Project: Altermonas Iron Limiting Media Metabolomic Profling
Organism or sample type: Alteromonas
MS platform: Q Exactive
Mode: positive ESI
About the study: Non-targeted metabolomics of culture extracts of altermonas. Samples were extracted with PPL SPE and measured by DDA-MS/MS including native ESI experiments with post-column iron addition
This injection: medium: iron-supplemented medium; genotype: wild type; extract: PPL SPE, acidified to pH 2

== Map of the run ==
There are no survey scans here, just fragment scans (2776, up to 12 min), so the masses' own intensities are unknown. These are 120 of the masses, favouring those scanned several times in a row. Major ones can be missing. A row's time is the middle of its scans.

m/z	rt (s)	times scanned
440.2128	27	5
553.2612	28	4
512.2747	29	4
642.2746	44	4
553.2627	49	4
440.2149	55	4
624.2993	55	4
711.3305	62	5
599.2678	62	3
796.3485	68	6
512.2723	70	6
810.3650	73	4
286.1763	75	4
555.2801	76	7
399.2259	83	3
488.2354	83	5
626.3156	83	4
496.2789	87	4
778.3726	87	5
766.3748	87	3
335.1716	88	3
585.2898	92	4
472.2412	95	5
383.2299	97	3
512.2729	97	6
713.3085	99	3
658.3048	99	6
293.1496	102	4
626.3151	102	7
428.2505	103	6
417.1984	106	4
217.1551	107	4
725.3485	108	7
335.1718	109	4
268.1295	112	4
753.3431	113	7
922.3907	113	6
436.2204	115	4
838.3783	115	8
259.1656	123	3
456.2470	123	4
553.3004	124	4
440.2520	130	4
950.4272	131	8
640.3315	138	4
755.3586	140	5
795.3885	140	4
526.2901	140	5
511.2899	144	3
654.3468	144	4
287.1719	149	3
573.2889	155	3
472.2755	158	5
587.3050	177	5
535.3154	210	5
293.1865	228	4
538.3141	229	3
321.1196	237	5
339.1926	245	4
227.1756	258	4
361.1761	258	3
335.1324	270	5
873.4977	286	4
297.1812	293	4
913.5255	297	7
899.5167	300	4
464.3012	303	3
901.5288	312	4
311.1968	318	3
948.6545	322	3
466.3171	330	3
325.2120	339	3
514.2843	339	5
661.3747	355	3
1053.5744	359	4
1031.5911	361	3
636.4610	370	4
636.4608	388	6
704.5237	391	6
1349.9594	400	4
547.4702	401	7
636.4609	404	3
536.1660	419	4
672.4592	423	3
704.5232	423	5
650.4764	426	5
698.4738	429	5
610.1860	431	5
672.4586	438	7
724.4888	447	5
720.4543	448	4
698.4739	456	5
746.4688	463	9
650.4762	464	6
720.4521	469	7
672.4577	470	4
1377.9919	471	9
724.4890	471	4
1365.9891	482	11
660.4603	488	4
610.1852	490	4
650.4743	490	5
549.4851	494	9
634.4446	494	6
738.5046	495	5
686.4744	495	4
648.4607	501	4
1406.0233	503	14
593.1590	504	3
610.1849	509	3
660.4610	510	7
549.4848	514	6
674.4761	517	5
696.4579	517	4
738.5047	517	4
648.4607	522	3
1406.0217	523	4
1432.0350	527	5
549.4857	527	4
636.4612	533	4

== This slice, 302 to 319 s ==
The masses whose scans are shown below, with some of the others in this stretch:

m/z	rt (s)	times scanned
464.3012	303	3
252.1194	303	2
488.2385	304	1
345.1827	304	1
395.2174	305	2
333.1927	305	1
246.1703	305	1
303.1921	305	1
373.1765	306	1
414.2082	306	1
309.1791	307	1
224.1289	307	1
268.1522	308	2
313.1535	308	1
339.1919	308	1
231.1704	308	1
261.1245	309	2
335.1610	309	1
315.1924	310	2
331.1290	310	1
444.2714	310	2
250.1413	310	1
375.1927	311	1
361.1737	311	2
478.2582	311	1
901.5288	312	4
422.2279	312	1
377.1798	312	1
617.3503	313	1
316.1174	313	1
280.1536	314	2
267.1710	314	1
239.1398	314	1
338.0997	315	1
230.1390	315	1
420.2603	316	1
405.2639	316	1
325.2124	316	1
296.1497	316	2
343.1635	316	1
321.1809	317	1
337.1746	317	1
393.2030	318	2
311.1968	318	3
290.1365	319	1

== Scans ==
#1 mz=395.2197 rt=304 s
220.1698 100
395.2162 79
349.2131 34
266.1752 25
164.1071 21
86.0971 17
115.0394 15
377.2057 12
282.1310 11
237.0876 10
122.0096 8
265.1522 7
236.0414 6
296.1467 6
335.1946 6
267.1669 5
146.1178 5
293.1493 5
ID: C20H31N2O6+; most likely C20H30N2O6 as [M+H]+. No structure assigned. Likely class: Carboxylic acids and derivatives.
Annotated peaks: 86.0971 C5H12N+ | 115.0394 C5H7O3+ | 146.1178 C7H16NO2+ | 164.1071 C10H14NO+ | 220.1698 C14H22NO+ | 237.0876 C11H13N2O4+ | 266.1752 C15H24NO3+ | 293.1493 C15H21N2O4+ | 349.2131 C19H29N2O4+ | 395.2162 C20H31N2O6+ (precursor)

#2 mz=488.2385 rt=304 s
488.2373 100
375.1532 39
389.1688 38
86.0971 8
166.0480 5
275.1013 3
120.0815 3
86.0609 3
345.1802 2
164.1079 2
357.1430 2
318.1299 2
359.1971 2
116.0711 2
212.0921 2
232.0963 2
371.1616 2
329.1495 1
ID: Small ions: 164.1079 C10H14NO+, 120.0815 C8H10N+, 86.0971 C5H12N+. Possible markers: 86.0971 (leucine or isoleucine immonium).

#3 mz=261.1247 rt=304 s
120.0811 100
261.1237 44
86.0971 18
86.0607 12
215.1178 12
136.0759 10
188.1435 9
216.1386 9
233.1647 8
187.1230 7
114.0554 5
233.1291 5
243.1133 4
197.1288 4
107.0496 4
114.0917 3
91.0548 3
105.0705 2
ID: C14H17N2O3+; most likely C14H16N2O3 as [M+H]+. No structure assigned.
Annotated peaks: 86.0607 C4H8NO+ | 86.0971 C5H12N+ | 114.0554 C5H8NO2+ | 120.0811 C8H10N+ | 136.0759 C8H10NO+ | 187.1230 C12H15N2+ | 215.1178 C13H15N2O+ | 233.1291 C13H17N2O2+ | 243.1133 C14H15N2O2+ | 261.1237 C14H17N2O3+ (precursor)
Candidates for C14H16N2O3 [M+H]+, with the chance of each: cyclo(Phe-4-Hyp), O=C1C(Cc2ccccc2)N=C(O)C2CC(O)CN12 (0.26) | cyclo(-L-Phe-D-6-Hyp), O=C1C(Cc2ccccc2)N=C(O)C2(O)CCCN12 (0.10) | 3S-hydroxylcyclo(S-Pro-S-Phe), O=C1NC(Cc2ccccc2)C(=O)N2C(O)CCC12 (0.04) | other (0.60)

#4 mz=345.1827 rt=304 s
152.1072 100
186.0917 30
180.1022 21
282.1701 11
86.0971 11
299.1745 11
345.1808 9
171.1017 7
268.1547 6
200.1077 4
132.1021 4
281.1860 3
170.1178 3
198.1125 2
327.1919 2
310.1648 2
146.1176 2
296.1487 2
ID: C19H25N2O4+; most likely C19H24N2O4 as [M+H]+. No structure assigned.
Annotated peaks: 86.0971 C5H12N+ | 132.1021 C6H14NO2+ | 152.1072 C9H14NO+ | 171.1017 C9H15O3+ | 180.1022 C10H14NO2+ | 186.0917 C12H12NO+ | 200.1077 C13H14NO+ | 268.1547 C14H22NO4+ | 299.1745 C18H23N2O2+ | 345.1808 C19H25N2O4+ (precursor)

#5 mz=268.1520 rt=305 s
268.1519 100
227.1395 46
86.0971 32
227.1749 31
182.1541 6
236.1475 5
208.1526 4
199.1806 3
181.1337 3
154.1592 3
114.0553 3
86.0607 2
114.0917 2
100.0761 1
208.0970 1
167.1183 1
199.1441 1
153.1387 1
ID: Small ions: 154.1592 C10H20N+, 114.0553 C5H8NO2+, 86.0971 C5H12N+, 86.0607 C4H8NO+. Possible markers: 86.0971 (leucine or isoleucine immonium).

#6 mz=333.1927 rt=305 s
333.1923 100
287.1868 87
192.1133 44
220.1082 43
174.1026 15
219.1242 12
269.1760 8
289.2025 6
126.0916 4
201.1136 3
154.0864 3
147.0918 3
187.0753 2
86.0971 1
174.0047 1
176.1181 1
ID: C17H25N4O3+; most likely C17H24N4O3 as [M+H]+. No structure assigned.
Annotated peaks: 126.0916 C7H12NO+ | 174.1026 C10H12N3+ | 192.1133 C10H14N3O+ | 219.1242 C11H15N4O+ | 220.1082 C11H14N3O2+ | 269.1760 C16H21N4+ | 287.1868 C16H23N4O+ | 289.2025 C16H25N4O+ | 333.1923 C17H25N4O3+ (precursor)

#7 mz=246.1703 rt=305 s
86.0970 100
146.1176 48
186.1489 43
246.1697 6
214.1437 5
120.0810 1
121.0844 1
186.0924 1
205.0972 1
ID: Composition C12H24NO4+; not identified further.
Annotated peaks: 86.0970 C5H12N+ | 146.1176 C7H16NO2+ | 186.1489 C10H20NO2+ | 214.1437 C11H20NO3+ | 246.1697 C12H24NO4+ (precursor)

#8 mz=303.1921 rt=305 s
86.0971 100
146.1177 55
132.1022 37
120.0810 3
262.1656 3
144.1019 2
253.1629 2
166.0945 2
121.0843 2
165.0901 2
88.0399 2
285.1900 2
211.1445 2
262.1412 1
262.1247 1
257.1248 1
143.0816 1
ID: C14H27N2O5+; most likely C14H26N2O5 as [M+H]+. No structure assigned.
Annotated peaks: 86.0971 C5H12N+ | 132.1022 C6H14NO2+ | 146.1177 C7H16NO2+

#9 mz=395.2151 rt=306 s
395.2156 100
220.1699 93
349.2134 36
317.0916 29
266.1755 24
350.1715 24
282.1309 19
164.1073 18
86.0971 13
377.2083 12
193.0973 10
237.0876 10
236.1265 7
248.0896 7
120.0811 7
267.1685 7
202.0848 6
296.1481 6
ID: Small ions: 164.1073 C10H14NO+, 120.0811 C8H10N+, 86.0971 C5H12N+.

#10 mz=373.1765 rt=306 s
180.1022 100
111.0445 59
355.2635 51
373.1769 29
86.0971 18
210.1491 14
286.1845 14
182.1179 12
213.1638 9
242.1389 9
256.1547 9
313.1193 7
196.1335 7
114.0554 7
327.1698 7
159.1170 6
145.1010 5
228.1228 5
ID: C20H25N2O5+; most likely C20H24N2O5 as [M+H]+. No structure assigned.
Annotated peaks: 86.0971 C5H12N+ | 111.0445 C6H7O2+ | 114.0554 C5H8NO2+ | 145.1010 C11H13+ | 159.1170 C12H15+ | 180.1022 C10H14NO2+ | 182.1179 C10H16NO2+ | 196.1335 C11H18NO2+ | 210.1491 C12H20NO2+ | 213.1638 C16H21+ | 228.1228 C11H18NO4+ | 242.1389 C12H20NO4+ | 313.1193 C17H17N2O4+ | 327.1698 C19H23N2O3+ | 373.1769 C20H25N2O5+ (precursor)

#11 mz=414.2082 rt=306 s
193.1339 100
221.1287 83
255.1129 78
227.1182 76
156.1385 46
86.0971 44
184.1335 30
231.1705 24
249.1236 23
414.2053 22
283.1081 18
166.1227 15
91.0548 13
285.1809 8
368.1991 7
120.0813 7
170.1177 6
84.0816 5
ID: Small ions: 170.1177 C9H16NO2+, 166.1227 C10H16NO+, 156.1385 C9H18NO+, 120.0813 C8H10N+, 91.0548 C7H7+, 86.0971 C5H12N+, 84.0816 C5H10N+. Possible markers: 86.0971 (leucine or isoleucine immonium).

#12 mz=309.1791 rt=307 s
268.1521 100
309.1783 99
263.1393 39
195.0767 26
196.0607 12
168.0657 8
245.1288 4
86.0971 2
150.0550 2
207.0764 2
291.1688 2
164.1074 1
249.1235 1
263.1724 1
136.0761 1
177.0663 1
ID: Ion formula probably C14H26N2NaO4+.
Annotated peaks: 168.0657 C8H10NO3+ | 268.1521 C12H23NNaO4+ | 309.1783 C14H26N2NaO4+ (precursor)

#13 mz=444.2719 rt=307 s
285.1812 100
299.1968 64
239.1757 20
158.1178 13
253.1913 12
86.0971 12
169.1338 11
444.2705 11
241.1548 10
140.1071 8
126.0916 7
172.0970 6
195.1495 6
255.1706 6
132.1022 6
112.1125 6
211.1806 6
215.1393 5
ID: C21H38N3O7+; most likely C21H37N3O7 as [M+H]+. No structure assigned. Likely class: Carboxylic acids and derivatives.
Annotated peaks: 86.0971 C5H12N+ | 112.1125 C7H14N+ | 126.0916 C7H12NO+ | 132.1022 C6H14NO2+ | 140.1071 C8H14NO+ | 158.1178 C8H16NO2+ | 169.1338 C9H17N2O+ | 172.0970 C8H14NO3+ | 195.1495 C11H19N2O+ | 211.1806 C12H23N2O+ | 215.1393 C10H19N2O3+ | 239.1757 C13H23N2O2+ | 241.1548 C12H21N2O3+ | 253.1913 C14H25N2O2+ | 255.1706 C13H23N2O3+ | 285.1812 C14H25N2O4+ | 299.1968 C15H27N2O4+ | 444.2705 C21H38N3O7+ (precursor)

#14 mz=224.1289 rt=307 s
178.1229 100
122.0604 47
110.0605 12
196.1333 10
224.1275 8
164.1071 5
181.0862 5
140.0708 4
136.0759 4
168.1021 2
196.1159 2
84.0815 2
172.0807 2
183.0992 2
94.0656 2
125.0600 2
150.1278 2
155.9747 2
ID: Composition C12H18NO3+; not identified further.
Annotated peaks: 110.0605 C6H8NO+ | 122.0604 C7H8NO+ | 136.0759 C8H10NO+ | 140.0708 C7H10NO2+ | 164.1071 C10H14NO+ | 178.1229 C11H16NO+ | 181.0862 C10H13O3+ | 196.1333 C11H18NO2+ | 224.1275 C12H18NO3+ (precursor)

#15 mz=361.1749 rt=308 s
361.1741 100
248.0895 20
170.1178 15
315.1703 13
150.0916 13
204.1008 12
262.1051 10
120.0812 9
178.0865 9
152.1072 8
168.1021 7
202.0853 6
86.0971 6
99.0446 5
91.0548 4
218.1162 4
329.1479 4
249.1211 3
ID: Ion formula probably C19H25N2O5+. A better scan would help confirm this.
Annotated peaks: 86.0971 C5H12N+ | 91.0548 C7H7+ | 99.0446 C5H7O2+ | 120.0812 C8H10N+ | 150.0916 C9H12NO+ | 152.1072 C9H14NO+ | 168.1021 C9H14NO2+ | 170.1178 C9H16NO2+ | 178.0865 C10H12NO2+ | 315.1703 C18H23N2O3+ | 361.1741 C19H25N2O5+ (precursor)

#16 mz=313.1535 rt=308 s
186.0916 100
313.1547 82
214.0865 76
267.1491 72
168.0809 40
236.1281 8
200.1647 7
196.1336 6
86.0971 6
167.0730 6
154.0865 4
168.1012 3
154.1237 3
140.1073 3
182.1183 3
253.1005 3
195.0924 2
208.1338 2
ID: Precursor loses CH2O2 to 267.1491. Small ions: 86.0971 C5H12N+.

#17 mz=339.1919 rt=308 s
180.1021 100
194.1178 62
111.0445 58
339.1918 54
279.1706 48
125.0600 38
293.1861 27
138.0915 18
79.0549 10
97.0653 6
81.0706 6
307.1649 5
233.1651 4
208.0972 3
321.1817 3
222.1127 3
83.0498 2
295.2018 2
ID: C17H27N2O5+; most likely C17H26N2O5 as [M+H]+. No structure assigned. Likely class: Carboxylic acids and derivatives.
Annotated peaks: 79.0549 C6H7+ | 81.0706 C6H9+ | 97.0653 C6H9O+ | 111.0445 C6H7O2+ | 125.0600 C7H9O2+ | 138.0915 C8H12NO+ | 180.1021 C10H14NO2+ | 194.1178 C11H16NO2+ | 233.1651 C14H21N2O+ | 279.1706 C15H23N2O3+ | 293.1861 C16H25N2O3+ | 307.1649 C16H23N2O4+ | 339.1918 C17H27N2O5+ (precursor)

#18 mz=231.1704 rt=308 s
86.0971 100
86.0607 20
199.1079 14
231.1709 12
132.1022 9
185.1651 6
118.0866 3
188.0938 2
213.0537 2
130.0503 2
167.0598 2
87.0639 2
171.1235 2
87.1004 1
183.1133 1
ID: Composition C11H23N2O3+; not identified further.
Annotated peaks: 86.0607 C4H8NO+ | 86.0971 C5H12N+ | 132.1022 C6H14NO2+ | 185.1651 C10H21N2O+ | 231.1709 C11H23N2O3+ (precursor)

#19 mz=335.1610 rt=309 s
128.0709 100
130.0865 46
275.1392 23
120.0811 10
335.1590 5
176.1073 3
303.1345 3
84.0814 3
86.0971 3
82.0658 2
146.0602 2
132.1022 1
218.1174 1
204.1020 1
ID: C17H23N2O5+; most likely C17H22N2O5 as [M+H]+. No structure assigned.
Annotated peaks: 120.0811 C8H10N+ | 128.0709 C6H10NO2+ | 130.0865 C6H12NO2+ | 275.1392 C15H19N2O3+ | 335.1590 C17H23N2O5+ (precursor)

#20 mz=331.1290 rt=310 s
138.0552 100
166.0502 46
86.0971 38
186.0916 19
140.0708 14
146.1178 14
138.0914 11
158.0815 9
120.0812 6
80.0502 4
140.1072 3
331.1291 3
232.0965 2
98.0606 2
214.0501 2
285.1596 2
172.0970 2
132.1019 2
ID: C17H19N2O5+; most likely C17H18N2O5 as [M+H]+. No structure assigned.
Annotated peaks: 80.0502 C5H6N+ | 86.0971 C5H12N+ | 120.0812 C8H10N+ | 138.0552 C7H8NO2+ | 138.0914 C8H12NO+ | 140.0708 C7H10NO2+ | 158.0815 C7H12NO3+ | 166.0502 C8H8NO3+ | 186.0916 C12H12NO+ | 331.1291 C17H19N2O5+ (precursor)

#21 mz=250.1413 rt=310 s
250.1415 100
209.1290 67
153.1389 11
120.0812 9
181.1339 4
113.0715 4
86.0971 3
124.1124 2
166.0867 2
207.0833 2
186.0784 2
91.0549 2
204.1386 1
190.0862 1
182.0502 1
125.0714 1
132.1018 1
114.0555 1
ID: Ion formula probably C12H21NNaO3+. Another ion of the same compound would help confirm this.

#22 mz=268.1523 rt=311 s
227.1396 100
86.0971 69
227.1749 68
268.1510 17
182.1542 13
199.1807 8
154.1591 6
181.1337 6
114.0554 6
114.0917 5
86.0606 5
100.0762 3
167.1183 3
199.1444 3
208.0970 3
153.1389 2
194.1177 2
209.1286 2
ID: Ion formula probably C12H23NNaO4+. Another ion of the same compound would help confirm this. Some main peaks are unassigned, so the spectrum may be mixed.

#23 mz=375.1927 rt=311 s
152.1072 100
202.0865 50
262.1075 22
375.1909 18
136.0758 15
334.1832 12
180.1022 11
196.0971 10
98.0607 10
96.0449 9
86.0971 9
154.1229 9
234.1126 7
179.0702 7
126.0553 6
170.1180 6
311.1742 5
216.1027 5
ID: Composition C20H27N2O5+; not identified further.
Annotated peaks: 86.0971 C5H12N+ | 96.0449 C5H6NO+ | 98.0607 C5H8NO+ | 126.0553 C6H8NO2+ | 136.0758 C8H10NO+ | 152.1072 C9H14NO+ | 154.1229 C9H16NO+ | 170.1180 C9H16NO2+ | 179.0702 C10H11O3+ | 180.1022 C10H14NO2+ | 196.0971 C10H14NO3+ | 202.0865 C12H12NO2+ | 216.1027 C13H14NO2+ | 234.1126 C13H16NO3+ | 262.1075 C14H16NO4+ | 375.1909 C20H27N2O5+ (precursor)

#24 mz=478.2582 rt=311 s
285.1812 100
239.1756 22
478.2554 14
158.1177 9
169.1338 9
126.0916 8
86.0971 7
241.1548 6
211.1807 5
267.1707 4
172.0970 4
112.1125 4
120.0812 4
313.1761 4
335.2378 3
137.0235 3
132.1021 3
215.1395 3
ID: Small ions: 169.1338 C9H17N2O+, 158.1177 C8H16NO2+, 126.0916 C7H12NO+, 86.0971 C5H12N+.

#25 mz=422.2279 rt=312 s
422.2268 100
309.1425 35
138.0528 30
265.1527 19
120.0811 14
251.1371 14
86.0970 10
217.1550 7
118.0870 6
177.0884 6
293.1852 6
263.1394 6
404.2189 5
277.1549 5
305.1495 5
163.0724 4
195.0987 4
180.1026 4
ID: Precursor loses C5H7NO3 to 293.1852. Small ions: 120.0811 C8H10N+, 118.0870 C5H12NO2+, 86.0970 C5H12N+. Possible markers: 120.0811 (phenylalanine immonium), 86.0970 (leucine or isoleucine immonium).

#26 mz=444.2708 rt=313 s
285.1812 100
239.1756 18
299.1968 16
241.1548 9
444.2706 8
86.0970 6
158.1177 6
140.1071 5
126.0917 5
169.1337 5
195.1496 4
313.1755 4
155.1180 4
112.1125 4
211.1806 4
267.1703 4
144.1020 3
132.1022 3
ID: C21H38N3O7+; most likely C21H37N3O7 as [M+H]+. No structure assigned. Likely class: Carboxylic acids and derivatives.
Annotated peaks: 86.0970 C5H12N+ | 126.0917 C7H12NO+ | 140.1071 C8H14NO+ | 158.1177 C8H16NO2+ | 169.1337 C9H17N2O+ | 195.1496 C11H19N2O+ | 239.1756 C13H23N2O2+ | 241.1548 C12H21N2O3+ | 285.1812 C14H25N2O4+ | 299.1968 C15H27N2O4+ | 313.1755 C15H25N2O5+ | 444.2706 C21H38N3O7+ (precursor)

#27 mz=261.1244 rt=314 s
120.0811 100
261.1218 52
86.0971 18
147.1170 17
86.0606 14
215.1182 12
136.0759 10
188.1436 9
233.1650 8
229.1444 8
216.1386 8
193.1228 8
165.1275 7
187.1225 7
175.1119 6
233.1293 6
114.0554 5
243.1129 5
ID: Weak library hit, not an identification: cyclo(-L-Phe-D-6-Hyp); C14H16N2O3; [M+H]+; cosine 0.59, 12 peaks. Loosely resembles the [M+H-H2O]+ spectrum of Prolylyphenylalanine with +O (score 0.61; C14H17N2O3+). Candidate ion formulas, none certain: C14H17N2O3+, score 0.84. If C14H17N2O3+: fragments: 243.1129 C14H15N2O2+, 233.1293 C13H17N2O2+, 215.1182 C13H15N2O+, 193.1228 C12H17O2+, 187.1225 C12H15N2+, 175.1119 C12H15O+, 165.1275 C11H17O+, 147.1170 C11H15+, 136.0759 C8H10NO+, 120.0811 C8H10N+, 114.0554 C5H8NO2+, 86.0971 C5H12N+, 86.0606 C4H8NO+. Precursor loses CH2O2 to 215.1182.

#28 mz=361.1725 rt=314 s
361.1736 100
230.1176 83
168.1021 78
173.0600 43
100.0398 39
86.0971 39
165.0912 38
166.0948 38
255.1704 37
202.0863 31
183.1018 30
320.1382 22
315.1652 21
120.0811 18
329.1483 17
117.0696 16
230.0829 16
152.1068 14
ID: Appears at about the same time as scan 17, and the two masses fit one molecule, C17H26N2O5, as [M+H]+ there and [M+Na]+ here. So this ion is probably C17H26N2NaO5+.
Annotated peaks: 86.0971 C5H12N+ | 100.0398 C4H6NO2+ | 117.0696 C9H9+ | 120.0811 C8H10N+ | 152.1068 C9H14NO+ | 165.0912 C10H13O2+ | 168.1021 C9H14NO2+ | 173.0600 C11H9O2+ | 183.1018 C10H15O3+ | 202.0863 C12H12NO2+ | 230.1176 C14H16NO2+ | 255.1704 C13H23N2O3+ | 329.1483 C16H22N2NaO4+ | 361.1736 C17H26N2NaO5+ (precursor)

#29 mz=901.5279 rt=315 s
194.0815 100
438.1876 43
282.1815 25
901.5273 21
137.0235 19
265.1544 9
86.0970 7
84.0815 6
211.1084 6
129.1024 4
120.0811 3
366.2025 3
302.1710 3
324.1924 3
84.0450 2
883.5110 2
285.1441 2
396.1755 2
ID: Small ions: 86.0970 C5H12N+, 84.0815 C5H10N+.

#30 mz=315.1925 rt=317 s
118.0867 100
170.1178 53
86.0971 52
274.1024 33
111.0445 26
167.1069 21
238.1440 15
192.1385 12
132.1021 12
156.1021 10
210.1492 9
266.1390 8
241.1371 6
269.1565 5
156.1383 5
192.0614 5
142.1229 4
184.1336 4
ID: C15H27N2O5+; most likely C15H26N2O5 as [M+H]+. No structure assigned. Likely class: Carboxylic acids and derivatives. A better scan would help confirm this.
Annotated peaks: 86.0971 C5H12N+ | 111.0445 C6H7O2+ | 118.0867 C5H12NO2+ | 132.1021 C6H14NO2+ | 142.1229 C8H16NO+ | 156.1021 C8H14NO2+ | 156.1383 C9H18NO+ | 167.1069 C10H15O2+ | 170.1178 C9H16NO2+ | 184.1336 C10H18NO2+ | 192.1385 C12H18NO+ | 210.1492 C12H20NO2+ | 238.1440 C13H20NO3+ | 266.1390 C14H20NO4+

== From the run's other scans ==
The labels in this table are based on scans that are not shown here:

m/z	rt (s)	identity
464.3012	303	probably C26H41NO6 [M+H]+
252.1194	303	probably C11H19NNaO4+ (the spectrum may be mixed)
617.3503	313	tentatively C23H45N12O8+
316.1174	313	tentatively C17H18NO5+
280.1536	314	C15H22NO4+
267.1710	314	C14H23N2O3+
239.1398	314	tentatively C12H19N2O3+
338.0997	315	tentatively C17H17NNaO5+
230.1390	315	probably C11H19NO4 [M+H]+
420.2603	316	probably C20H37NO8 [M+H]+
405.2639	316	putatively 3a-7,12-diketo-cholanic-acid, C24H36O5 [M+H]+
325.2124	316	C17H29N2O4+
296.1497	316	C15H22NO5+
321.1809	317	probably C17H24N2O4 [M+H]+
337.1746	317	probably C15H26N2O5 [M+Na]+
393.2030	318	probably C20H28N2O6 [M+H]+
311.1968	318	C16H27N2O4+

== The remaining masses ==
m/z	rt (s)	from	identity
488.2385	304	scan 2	not assigned
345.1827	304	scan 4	probably C19H24N2O4 [M+H]+
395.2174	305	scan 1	probably C20H30N2O6 [M+H]+
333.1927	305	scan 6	probably C17H24N4O3 [M+H]+
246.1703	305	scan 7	C12H24NO4+
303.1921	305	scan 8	probably C14H26N2O5 [M+H]+
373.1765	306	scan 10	probably C20H24N2O5 [M+H]+
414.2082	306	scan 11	not assigned
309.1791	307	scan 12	tentatively C14H26N2NaO4+
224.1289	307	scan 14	C12H18NO3+
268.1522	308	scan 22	tentatively C12H23NNaO4+ (the spectrum may be mixed)
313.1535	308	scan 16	not assigned
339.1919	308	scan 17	probably C17H26N2O5 [M+H]+
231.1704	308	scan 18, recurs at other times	C11H23N2O3+ (perhaps background, or a peak's tail)
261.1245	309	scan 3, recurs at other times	probably C14H16N2O3 [M+H]+ (perhaps background, or a peak's tail)
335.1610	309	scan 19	probably C17H22N2O5 [M+H]+
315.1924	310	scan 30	probably C15H26N2O5 [M+H]+
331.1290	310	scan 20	probably C17H18N2O5 [M+H]+
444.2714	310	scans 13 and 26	probably C21H37N3O7 [M+H]+
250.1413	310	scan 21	tentatively C12H21NNaO3+
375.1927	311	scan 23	C20H27N2O5+
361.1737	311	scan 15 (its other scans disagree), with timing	tentatively C19H25N2O5+, though it may just be [M+Na]+ of the molecule that gives 339.1919 (C17H26N2O5)
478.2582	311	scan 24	not assigned
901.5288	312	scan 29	not assigned
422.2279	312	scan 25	not assigned
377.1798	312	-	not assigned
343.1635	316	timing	probably [M+Na]+ of the molecule that gives 321.1809 (C17H24N2O4)
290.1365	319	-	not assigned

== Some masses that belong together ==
- At 317 s, 2 masses probably come from one molecule, C17H24N2O4: 321.1809 [M+H]+ and 343.1635 [M+Na]+.